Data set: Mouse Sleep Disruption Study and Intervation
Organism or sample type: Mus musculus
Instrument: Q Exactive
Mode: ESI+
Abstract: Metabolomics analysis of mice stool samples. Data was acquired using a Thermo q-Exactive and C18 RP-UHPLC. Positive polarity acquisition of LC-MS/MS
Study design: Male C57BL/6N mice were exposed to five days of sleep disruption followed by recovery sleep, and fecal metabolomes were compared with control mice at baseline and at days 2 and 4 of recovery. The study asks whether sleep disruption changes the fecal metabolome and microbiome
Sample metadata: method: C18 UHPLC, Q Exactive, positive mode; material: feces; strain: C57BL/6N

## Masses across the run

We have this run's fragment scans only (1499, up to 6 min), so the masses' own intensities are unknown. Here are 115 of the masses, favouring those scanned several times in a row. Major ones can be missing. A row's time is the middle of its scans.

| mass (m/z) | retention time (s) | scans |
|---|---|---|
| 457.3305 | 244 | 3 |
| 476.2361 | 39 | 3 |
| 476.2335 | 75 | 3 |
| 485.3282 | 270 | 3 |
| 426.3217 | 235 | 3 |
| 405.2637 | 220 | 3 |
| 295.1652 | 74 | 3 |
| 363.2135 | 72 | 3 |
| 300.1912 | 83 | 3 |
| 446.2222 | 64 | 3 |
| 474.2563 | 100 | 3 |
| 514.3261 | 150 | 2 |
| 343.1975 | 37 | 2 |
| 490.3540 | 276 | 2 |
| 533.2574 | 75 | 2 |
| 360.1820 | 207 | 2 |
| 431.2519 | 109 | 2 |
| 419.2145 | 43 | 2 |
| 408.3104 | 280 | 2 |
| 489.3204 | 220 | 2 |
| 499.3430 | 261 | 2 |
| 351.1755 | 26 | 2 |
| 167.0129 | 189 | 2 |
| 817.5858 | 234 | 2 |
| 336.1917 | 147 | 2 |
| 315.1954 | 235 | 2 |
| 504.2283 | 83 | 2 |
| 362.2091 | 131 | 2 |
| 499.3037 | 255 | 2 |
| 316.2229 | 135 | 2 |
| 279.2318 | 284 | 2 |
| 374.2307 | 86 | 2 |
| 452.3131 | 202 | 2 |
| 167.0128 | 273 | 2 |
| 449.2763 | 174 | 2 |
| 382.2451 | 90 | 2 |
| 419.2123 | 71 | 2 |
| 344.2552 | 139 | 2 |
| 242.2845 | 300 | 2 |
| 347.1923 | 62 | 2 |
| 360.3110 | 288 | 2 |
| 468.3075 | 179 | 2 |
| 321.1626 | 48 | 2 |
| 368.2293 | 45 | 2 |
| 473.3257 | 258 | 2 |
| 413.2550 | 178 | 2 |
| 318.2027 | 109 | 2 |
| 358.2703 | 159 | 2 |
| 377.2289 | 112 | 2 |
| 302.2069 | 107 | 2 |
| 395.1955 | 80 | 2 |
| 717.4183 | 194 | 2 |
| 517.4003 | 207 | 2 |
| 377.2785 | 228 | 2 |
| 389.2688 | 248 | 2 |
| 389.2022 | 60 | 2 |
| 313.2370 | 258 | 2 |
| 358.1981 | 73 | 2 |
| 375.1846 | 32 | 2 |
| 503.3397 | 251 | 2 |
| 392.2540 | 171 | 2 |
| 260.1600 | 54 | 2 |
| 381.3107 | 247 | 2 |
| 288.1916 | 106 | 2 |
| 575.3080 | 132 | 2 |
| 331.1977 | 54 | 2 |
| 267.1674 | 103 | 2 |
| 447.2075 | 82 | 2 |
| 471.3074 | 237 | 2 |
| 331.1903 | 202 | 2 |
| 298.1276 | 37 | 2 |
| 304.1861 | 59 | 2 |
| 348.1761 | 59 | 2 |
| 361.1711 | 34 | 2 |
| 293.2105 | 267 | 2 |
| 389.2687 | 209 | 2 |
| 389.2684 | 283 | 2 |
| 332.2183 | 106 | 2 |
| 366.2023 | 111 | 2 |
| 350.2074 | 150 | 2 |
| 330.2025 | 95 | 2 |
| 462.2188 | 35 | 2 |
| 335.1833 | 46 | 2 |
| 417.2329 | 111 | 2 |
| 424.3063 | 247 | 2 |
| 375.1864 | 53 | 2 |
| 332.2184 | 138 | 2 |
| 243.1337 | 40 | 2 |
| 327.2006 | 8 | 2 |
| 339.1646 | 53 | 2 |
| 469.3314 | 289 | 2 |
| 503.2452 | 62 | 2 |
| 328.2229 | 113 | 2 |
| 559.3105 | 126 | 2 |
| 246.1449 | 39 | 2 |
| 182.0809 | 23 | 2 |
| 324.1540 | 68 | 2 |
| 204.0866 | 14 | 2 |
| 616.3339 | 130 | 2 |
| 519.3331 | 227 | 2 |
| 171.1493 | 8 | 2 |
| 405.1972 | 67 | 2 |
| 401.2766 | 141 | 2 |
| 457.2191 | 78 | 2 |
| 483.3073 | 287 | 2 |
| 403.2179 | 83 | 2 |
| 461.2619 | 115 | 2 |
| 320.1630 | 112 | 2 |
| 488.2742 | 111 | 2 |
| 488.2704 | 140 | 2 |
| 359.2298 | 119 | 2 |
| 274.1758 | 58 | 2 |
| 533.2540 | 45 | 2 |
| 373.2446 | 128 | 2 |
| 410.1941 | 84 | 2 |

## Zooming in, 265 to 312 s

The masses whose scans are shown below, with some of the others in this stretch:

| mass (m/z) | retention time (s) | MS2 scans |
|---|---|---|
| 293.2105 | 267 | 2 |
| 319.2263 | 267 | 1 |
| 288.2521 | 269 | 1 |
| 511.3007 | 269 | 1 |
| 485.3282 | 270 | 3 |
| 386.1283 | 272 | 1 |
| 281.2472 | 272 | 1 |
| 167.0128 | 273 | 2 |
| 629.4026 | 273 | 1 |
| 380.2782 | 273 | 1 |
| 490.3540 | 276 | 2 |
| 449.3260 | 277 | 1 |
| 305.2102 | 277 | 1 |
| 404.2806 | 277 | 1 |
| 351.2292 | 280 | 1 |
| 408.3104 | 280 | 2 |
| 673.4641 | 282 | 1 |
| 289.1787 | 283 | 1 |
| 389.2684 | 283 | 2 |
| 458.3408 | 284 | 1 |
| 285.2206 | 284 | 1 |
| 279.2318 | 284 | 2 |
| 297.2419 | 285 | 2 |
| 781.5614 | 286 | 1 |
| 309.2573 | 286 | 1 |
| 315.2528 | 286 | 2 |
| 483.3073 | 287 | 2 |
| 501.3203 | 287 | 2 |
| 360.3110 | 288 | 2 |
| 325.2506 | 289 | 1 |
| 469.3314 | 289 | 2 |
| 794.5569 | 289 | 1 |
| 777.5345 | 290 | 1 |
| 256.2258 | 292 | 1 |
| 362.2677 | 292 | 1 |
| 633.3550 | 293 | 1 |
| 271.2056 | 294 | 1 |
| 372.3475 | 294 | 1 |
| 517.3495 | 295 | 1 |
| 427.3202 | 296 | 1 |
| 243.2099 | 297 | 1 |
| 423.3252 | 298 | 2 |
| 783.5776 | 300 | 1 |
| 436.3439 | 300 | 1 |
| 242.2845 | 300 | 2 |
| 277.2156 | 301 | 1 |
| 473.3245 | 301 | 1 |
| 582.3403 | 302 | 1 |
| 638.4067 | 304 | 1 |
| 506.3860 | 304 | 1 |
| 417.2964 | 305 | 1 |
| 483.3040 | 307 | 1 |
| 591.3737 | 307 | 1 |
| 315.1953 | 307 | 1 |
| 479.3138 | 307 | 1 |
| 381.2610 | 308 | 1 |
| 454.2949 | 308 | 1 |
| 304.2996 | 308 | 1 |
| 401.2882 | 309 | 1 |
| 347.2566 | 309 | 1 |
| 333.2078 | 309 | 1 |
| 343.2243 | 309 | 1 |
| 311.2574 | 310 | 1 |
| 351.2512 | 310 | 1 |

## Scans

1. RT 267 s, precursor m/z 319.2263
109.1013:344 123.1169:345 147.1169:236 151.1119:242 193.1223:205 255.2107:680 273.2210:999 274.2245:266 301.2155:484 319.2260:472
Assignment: Ion formula C20H31O3+; adduct and structure open.
Peak assignments: 319.2260 = C20H31O3+ (precursor); 301.2155 = C20H29O2+ (H2O lost); 273.2210 = C19H29O+ (CH2O2 lost); 255.2107 = C19H27+ (CH2O2 + H2O lost); 193.1223 = C12H17O2+; 151.1119 = C10H15O+; 147.1169 = C11H15+; 123.1169 = C9H15+; 109.1013 = C8H13+

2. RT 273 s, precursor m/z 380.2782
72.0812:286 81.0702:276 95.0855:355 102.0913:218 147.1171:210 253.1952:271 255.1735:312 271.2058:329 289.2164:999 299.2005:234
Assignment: Ion formula C22H38NO4+; adduct and structure open.
Peak assignments: 299.2005 = C20H27O2+; 289.2164 = C19H29O2+ (C3H9NO2 lost); 271.2058 = C19H27O+; 253.1952 = C19H25+; 147.1171 = C11H15+; 95.0855 = C7H11+; 81.0702 = C6H9+

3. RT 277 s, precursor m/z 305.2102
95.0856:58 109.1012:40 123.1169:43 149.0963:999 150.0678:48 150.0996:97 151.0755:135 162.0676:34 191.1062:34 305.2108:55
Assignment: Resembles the [M+H]+ spectrum of 5'-Carboxy-alpha-chromanol (Cc1c(C)c2c(c(C)c1O)CCC(C)(CCCC(C)C(=O)O)O2, m/z 321.2060); the precursor differs by -O. That gives C19H28O3 ([M+H]+). Most simply one oxygen fewer (a deoxy form), position undetermined. The formula is firmer than the structure.
Peak assignments: 305.2108 = C19H29O3+ (precursor); 149.0963 = C10H13O+; 123.1169 = C9H15+; 109.1012 = C8H13+; 95.0856 = C7H11+

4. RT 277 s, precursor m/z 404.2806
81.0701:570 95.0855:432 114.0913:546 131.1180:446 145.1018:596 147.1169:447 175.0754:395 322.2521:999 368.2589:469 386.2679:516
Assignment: Ion C24H38NO4+, likely [M+H]+ of C24H37NO4; structure open. Likely class: Steroids and steroid derivatives.
Peak assignments: 386.2679 = C24H36NO3+ (H2O lost); 368.2589 = C24H34NO2+ (2 H2O lost); 322.2521 = C23H32N+; 175.0754 = C11H11O2+; 147.1169 = C11H15+; 145.1018 = C11H13+; 114.0913 = C6H12NO+; 95.0855 = C7H11+; 81.0701 = C6H9+

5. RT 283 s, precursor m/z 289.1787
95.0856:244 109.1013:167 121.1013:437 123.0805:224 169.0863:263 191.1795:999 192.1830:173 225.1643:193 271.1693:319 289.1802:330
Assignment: Ion formula probably C18H25O3+.
Peak assignments: 289.1802 = C18H25O3+ (precursor); 271.1693 = C18H23O2+ (H2O lost); 225.1643 = C17H21+ (CH2O2 + H2O lost); 191.1795 = C14H23+ (C4H2O3 lost); 169.0863 = C9H13O3+; 123.0805 = C8H11O+; 121.1013 = C9H13+; 109.1013 = C8H13+; 95.0856 = C7H11+

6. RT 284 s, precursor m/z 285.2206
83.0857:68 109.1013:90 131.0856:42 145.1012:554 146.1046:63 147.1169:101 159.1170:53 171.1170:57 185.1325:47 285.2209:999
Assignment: Ion formula C20H29O+; adduct and structure open.
Peak assignments: 285.2209 = C20H29O+ (precursor); 185.1325 = C14H17+; 171.1170 = C13H15+; 159.1170 = C12H15+; 147.1169 = C11H15+; 145.1012 = C11H13+; 131.0856 = C10H11+; 109.1013 = C8H13+; 83.0857 = C6H11+

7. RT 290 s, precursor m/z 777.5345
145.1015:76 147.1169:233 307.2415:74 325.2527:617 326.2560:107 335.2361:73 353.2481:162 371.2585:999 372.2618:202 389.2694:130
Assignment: Ion formula C48H73O8+; adduct and structure open.
Peak assignments: 389.2694 = C24H37O4+; 371.2585 = C24H35O3+; 353.2481 = C24H33O2+; 335.2361 = C24H31O+; 325.2527 = C23H33O+; 307.2415 = C23H31+; 147.1169 = C11H15+; 145.1015 = C11H13+

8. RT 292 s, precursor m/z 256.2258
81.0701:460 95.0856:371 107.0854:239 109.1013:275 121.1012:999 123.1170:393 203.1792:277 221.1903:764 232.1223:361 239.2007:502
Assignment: Ion C15H30NO2+, likely [M+NH4]+ of C15H26O2; structure open.
Peak assignments: 239.2007 = C15H27O2+ (NH3 lost); 221.1903 = C15H25O+ (H2O + NH3 lost); 203.1792 = C15H23+ (2 H2O + NH3 lost); 123.1170 = C9H15+; 121.1012 = C9H13+; 109.1013 = C8H13+; 107.0854 = C8H11+; 95.0856 = C7H11+; 81.0701 = C6H9+

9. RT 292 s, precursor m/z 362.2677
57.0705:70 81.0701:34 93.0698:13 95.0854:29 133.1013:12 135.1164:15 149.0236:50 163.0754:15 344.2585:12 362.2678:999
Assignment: Ion formula probably C22H36NO3+.
Peak assignments: 362.2678 = C22H36NO3+ (precursor); 344.2585 = C22H34NO2+ (H2O lost); 163.0754 = C10H11O2+; 149.0236 = C8H5O3+; 135.1164 = C10H15+; 133.1013 = C10H13+; 95.0854 = C7H11+; 93.0698 = C7H9+; 81.0701 = C6H9+; 57.0705 = C4H9+

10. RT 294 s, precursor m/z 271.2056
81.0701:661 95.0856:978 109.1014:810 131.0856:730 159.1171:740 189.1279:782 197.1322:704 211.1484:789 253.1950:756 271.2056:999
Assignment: Ion formula C19H27O+; adduct and structure open.
Peak assignments: 271.2056 = C19H27O+ (precursor); 253.1950 = C19H25+ (H2O lost); 211.1484 = C16H19+ (C3H8O lost); 197.1322 = C15H17+ (C4H10O lost); 189.1279 = C13H17O+ (C6H10 lost); 159.1171 = C12H15+; 131.0856 = C10H11+; 109.1014 = C8H13+; 95.0856 = C7H11+; 81.0701 = C6H9+

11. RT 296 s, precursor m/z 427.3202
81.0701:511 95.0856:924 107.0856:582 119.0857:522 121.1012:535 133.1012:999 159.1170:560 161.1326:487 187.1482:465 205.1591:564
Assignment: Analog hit: Asiatic Acid | CC1CCC2(C(=O)O)CCC3(C)C(=CCC4C5(C)CC(O)C(O)C(C)(CO)C5CCC43C)C2C1C | [M+H-H2O]+ | delta -44.0262 | -C2H4O. Ion formula C28H43O3+. Treat the relationship as a lead only.
Peak assignments: 205.1591 = C14H21O+; 187.1482 = C14H19+; 161.1326 = C12H17+; 159.1170 = C12H15+; 133.1012 = C10H13+; 121.1012 = C9H13+; 119.0857 = C9H11+; 107.0856 = C8H11+; 95.0856 = C7H11+; 81.0701 = C6H9+

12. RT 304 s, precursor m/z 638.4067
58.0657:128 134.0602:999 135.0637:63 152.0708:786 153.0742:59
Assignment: Ion formula C38H56NO7+; adduct and structure open.
Peak assignments: 152.0708 = C8H10NO2+; 134.0602 = C8H8NO+; 58.0657 = C3H8N+

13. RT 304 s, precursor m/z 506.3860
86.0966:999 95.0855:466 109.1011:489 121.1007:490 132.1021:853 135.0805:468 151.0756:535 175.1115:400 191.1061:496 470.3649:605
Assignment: Ion formula C30H52NO5+; adduct and structure open. Likely class: Steroids and steroid derivatives.
Peak assignments: 470.3649 = C30H48NO3+ (2 H2O lost); 191.1061 = C12H15O2+; 175.1115 = C12H15O+; 151.0756 = C9H11O2+; 135.0805 = C9H11O+; 132.1021 = C6H14NO2+; 121.1007 = C9H13+; 109.1011 = C8H13+; 95.0855 = C7H11+; 86.0966 = C5H12N+

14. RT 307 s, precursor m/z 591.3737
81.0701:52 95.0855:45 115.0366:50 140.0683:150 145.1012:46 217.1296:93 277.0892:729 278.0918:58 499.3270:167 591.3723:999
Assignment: Low-mass fragments fit 145.1012 C11H13+, 95.0855 C7H11+, 81.0701 C6H9+.

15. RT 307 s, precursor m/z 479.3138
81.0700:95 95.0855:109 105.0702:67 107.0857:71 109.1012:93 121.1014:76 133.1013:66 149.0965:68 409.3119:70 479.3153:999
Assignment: Ion formula probably C29H44NaO4+.
Peak assignments: 479.3153 = C29H44NaO4+ (precursor); 409.3119 = C28H41O2+ (CH3NaO2 lost); 149.0965 = C10H13O+; 133.1013 = C10H13+; 121.1014 = C9H13+; 109.1012 = C8H13+; 107.0857 = C8H11+; 105.0702 = C8H9+; 95.0855 = C7H11+; 81.0700 = C6H9+

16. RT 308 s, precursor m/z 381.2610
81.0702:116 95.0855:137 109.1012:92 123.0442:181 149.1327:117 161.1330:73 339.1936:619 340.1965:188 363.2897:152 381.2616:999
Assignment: Ion formula C20H38NaO5+; adduct and structure open. This ion alone may not settle the call.

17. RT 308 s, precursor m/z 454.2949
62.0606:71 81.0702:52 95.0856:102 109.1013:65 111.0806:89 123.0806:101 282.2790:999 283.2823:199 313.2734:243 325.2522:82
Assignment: Tentatively the lipid LPE 16:0 (C21H44NO7P, [M+H]+).
Peak assignments: 325.2522 = C16H38O4P+; 313.2734 = C19H37O3+; 282.2790 = C18H36NO+; 123.0806 = C8H11O+; 111.0806 = C7H11O+; 109.1013 = C8H13+; 95.0856 = C7H11+; 81.0702 = C6H9+; 62.0606 = C2H8NO+

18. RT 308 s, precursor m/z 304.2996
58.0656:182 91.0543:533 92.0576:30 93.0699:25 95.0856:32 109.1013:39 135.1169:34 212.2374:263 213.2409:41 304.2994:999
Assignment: Likely Benzododecinium, CCCCCCCCCCCC[N+](C)(C)Cc1ccccc1 or a close isomer (C21H38N, [M]+). Likely class: Benzene and substituted derivatives.
Peak assignments: 304.2994 = C21H38N+ (precursor); 212.2374 = C14H30N+ (C7H8 lost); 135.1169 = C10H15+; 109.1013 = C8H13+; 95.0856 = C7H11+; 93.0699 = C7H9+; 91.0543 = C7H7+; 58.0656 = C3H8N+

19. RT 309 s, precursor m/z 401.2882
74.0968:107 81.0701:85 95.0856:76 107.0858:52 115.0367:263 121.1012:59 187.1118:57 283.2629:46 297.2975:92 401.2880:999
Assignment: Ion formula probably C20H42NaO6+. A better scan would help confirm this.
Peak assignments: 401.2880 = C20H42NaO6+ (precursor); 283.2629 = C18H35O2+; 121.1012 = C9H13+; 115.0367 = C3H8NaO3+; 107.0858 = C8H11+; 95.0856 = C7H11+; 81.0701 = C6H9+

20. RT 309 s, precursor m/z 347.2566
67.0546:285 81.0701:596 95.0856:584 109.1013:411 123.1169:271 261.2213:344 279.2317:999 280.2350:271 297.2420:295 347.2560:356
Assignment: Low-mass fragments fit 123.1169 C9H15+, 109.1013 C8H13+, 95.0856 C7H11+, 81.0701 C6H9+, 67.0546 C5H7+. Ranked ion formulas (unconfirmed): C22H35O3+, score 0.39.

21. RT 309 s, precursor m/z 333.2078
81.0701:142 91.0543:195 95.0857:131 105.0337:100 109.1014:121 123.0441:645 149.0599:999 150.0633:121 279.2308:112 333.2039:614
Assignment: Low-mass fragments fit 109.1014 C8H13+, 95.0857 C7H11+, 91.0543 C7H7+, 81.0701 C6H9+. Commonly read as 91.0543 (benzyl or tropylium), though other structures fit.

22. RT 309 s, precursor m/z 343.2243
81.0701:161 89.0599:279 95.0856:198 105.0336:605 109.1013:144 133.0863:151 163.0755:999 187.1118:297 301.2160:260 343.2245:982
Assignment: Ion formula probably C20H32NaO3+.
Peak assignments: 343.2245 = C20H32NaO3+ (precursor); 301.2160 = C20H29O2+; 187.1118 = C13H15O+; 163.0755 = C10H11O2+; 109.1013 = C8H13+; 105.0336 = C7H5O+; 95.0856 = C7H11+; 81.0701 = C6H9+

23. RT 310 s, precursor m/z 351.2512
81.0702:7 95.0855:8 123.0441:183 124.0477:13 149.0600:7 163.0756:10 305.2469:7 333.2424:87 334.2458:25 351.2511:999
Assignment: Ion formula probably C21H35O4+. A better scan would help confirm this.
Peak assignments: 351.2511 = C21H35O4+ (precursor); 333.2424 = C21H33O3+ (H2O lost); 163.0756 = C10H11O2+; 123.0441 = C7H7O2+; 95.0855 = C7H11+

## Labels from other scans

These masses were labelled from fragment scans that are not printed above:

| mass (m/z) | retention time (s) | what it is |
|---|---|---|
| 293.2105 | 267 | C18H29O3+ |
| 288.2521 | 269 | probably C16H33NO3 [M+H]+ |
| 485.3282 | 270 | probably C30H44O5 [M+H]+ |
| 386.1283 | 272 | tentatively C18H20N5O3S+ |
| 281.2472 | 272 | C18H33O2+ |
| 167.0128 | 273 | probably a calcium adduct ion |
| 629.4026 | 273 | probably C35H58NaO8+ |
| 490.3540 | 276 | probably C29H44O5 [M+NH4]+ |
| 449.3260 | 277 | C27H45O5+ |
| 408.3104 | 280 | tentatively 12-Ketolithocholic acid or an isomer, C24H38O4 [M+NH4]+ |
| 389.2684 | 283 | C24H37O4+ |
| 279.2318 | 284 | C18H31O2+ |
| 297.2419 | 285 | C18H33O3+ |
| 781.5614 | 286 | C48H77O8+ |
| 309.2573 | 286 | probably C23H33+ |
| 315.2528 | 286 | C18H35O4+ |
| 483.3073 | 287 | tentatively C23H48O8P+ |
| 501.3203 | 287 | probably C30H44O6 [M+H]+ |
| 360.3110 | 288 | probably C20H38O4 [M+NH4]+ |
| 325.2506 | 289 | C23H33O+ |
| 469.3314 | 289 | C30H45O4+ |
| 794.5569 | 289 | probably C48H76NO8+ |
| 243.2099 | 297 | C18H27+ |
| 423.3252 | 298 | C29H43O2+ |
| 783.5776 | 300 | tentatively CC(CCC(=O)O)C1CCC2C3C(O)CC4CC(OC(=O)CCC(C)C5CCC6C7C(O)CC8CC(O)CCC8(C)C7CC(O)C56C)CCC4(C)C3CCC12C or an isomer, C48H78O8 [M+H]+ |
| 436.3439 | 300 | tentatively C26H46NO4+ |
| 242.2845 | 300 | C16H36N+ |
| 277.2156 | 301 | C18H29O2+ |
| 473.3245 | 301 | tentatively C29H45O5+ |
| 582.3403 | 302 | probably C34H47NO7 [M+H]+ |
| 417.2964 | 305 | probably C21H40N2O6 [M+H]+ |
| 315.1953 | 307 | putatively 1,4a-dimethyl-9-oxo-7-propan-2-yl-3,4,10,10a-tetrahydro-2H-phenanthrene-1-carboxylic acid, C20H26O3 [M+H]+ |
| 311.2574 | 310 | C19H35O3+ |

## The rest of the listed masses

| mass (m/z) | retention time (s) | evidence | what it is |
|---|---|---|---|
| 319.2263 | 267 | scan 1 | C20H31O3+ |
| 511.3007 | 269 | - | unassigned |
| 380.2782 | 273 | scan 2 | C22H38NO4+ |
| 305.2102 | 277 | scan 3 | probably C19H28O3 [M+H]+ |
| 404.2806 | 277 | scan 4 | probably C24H37NO4 [M+H]+ |
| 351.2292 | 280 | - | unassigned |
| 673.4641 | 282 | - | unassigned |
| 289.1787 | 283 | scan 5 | tentatively C18H25O3+ |
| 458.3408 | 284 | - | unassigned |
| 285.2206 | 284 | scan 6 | C20H29O+ |
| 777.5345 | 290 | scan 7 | C48H73O8+ |
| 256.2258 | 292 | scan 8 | probably C15H26O2 [M+NH4]+ |
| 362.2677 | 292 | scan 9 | tentatively C22H36NO3+ |
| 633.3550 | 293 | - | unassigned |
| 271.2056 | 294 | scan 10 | C19H27O+ |
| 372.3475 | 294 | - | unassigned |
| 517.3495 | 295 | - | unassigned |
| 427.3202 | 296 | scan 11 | C28H43O3+ |
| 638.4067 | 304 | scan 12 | C38H56NO7+ |
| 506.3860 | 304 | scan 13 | C30H52NO5+ |
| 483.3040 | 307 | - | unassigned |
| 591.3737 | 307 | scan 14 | unassigned |
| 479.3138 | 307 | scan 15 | tentatively C29H44NaO4+ |
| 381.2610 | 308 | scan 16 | probably C20H38NaO5+ |
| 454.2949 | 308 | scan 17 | tentatively LPE 16:0, C21H44NO7P [M+H]+ |
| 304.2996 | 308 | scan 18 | likely Benzododecinium or an isomer, C21H38N [M]+, usually a lab contaminant |
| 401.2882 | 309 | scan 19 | tentatively C20H42NaO6+ |
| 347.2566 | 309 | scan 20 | unassigned |
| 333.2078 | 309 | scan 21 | unassigned |
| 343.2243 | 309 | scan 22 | tentatively C20H32NaO3+ |
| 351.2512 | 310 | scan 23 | tentatively C21H35O4+ |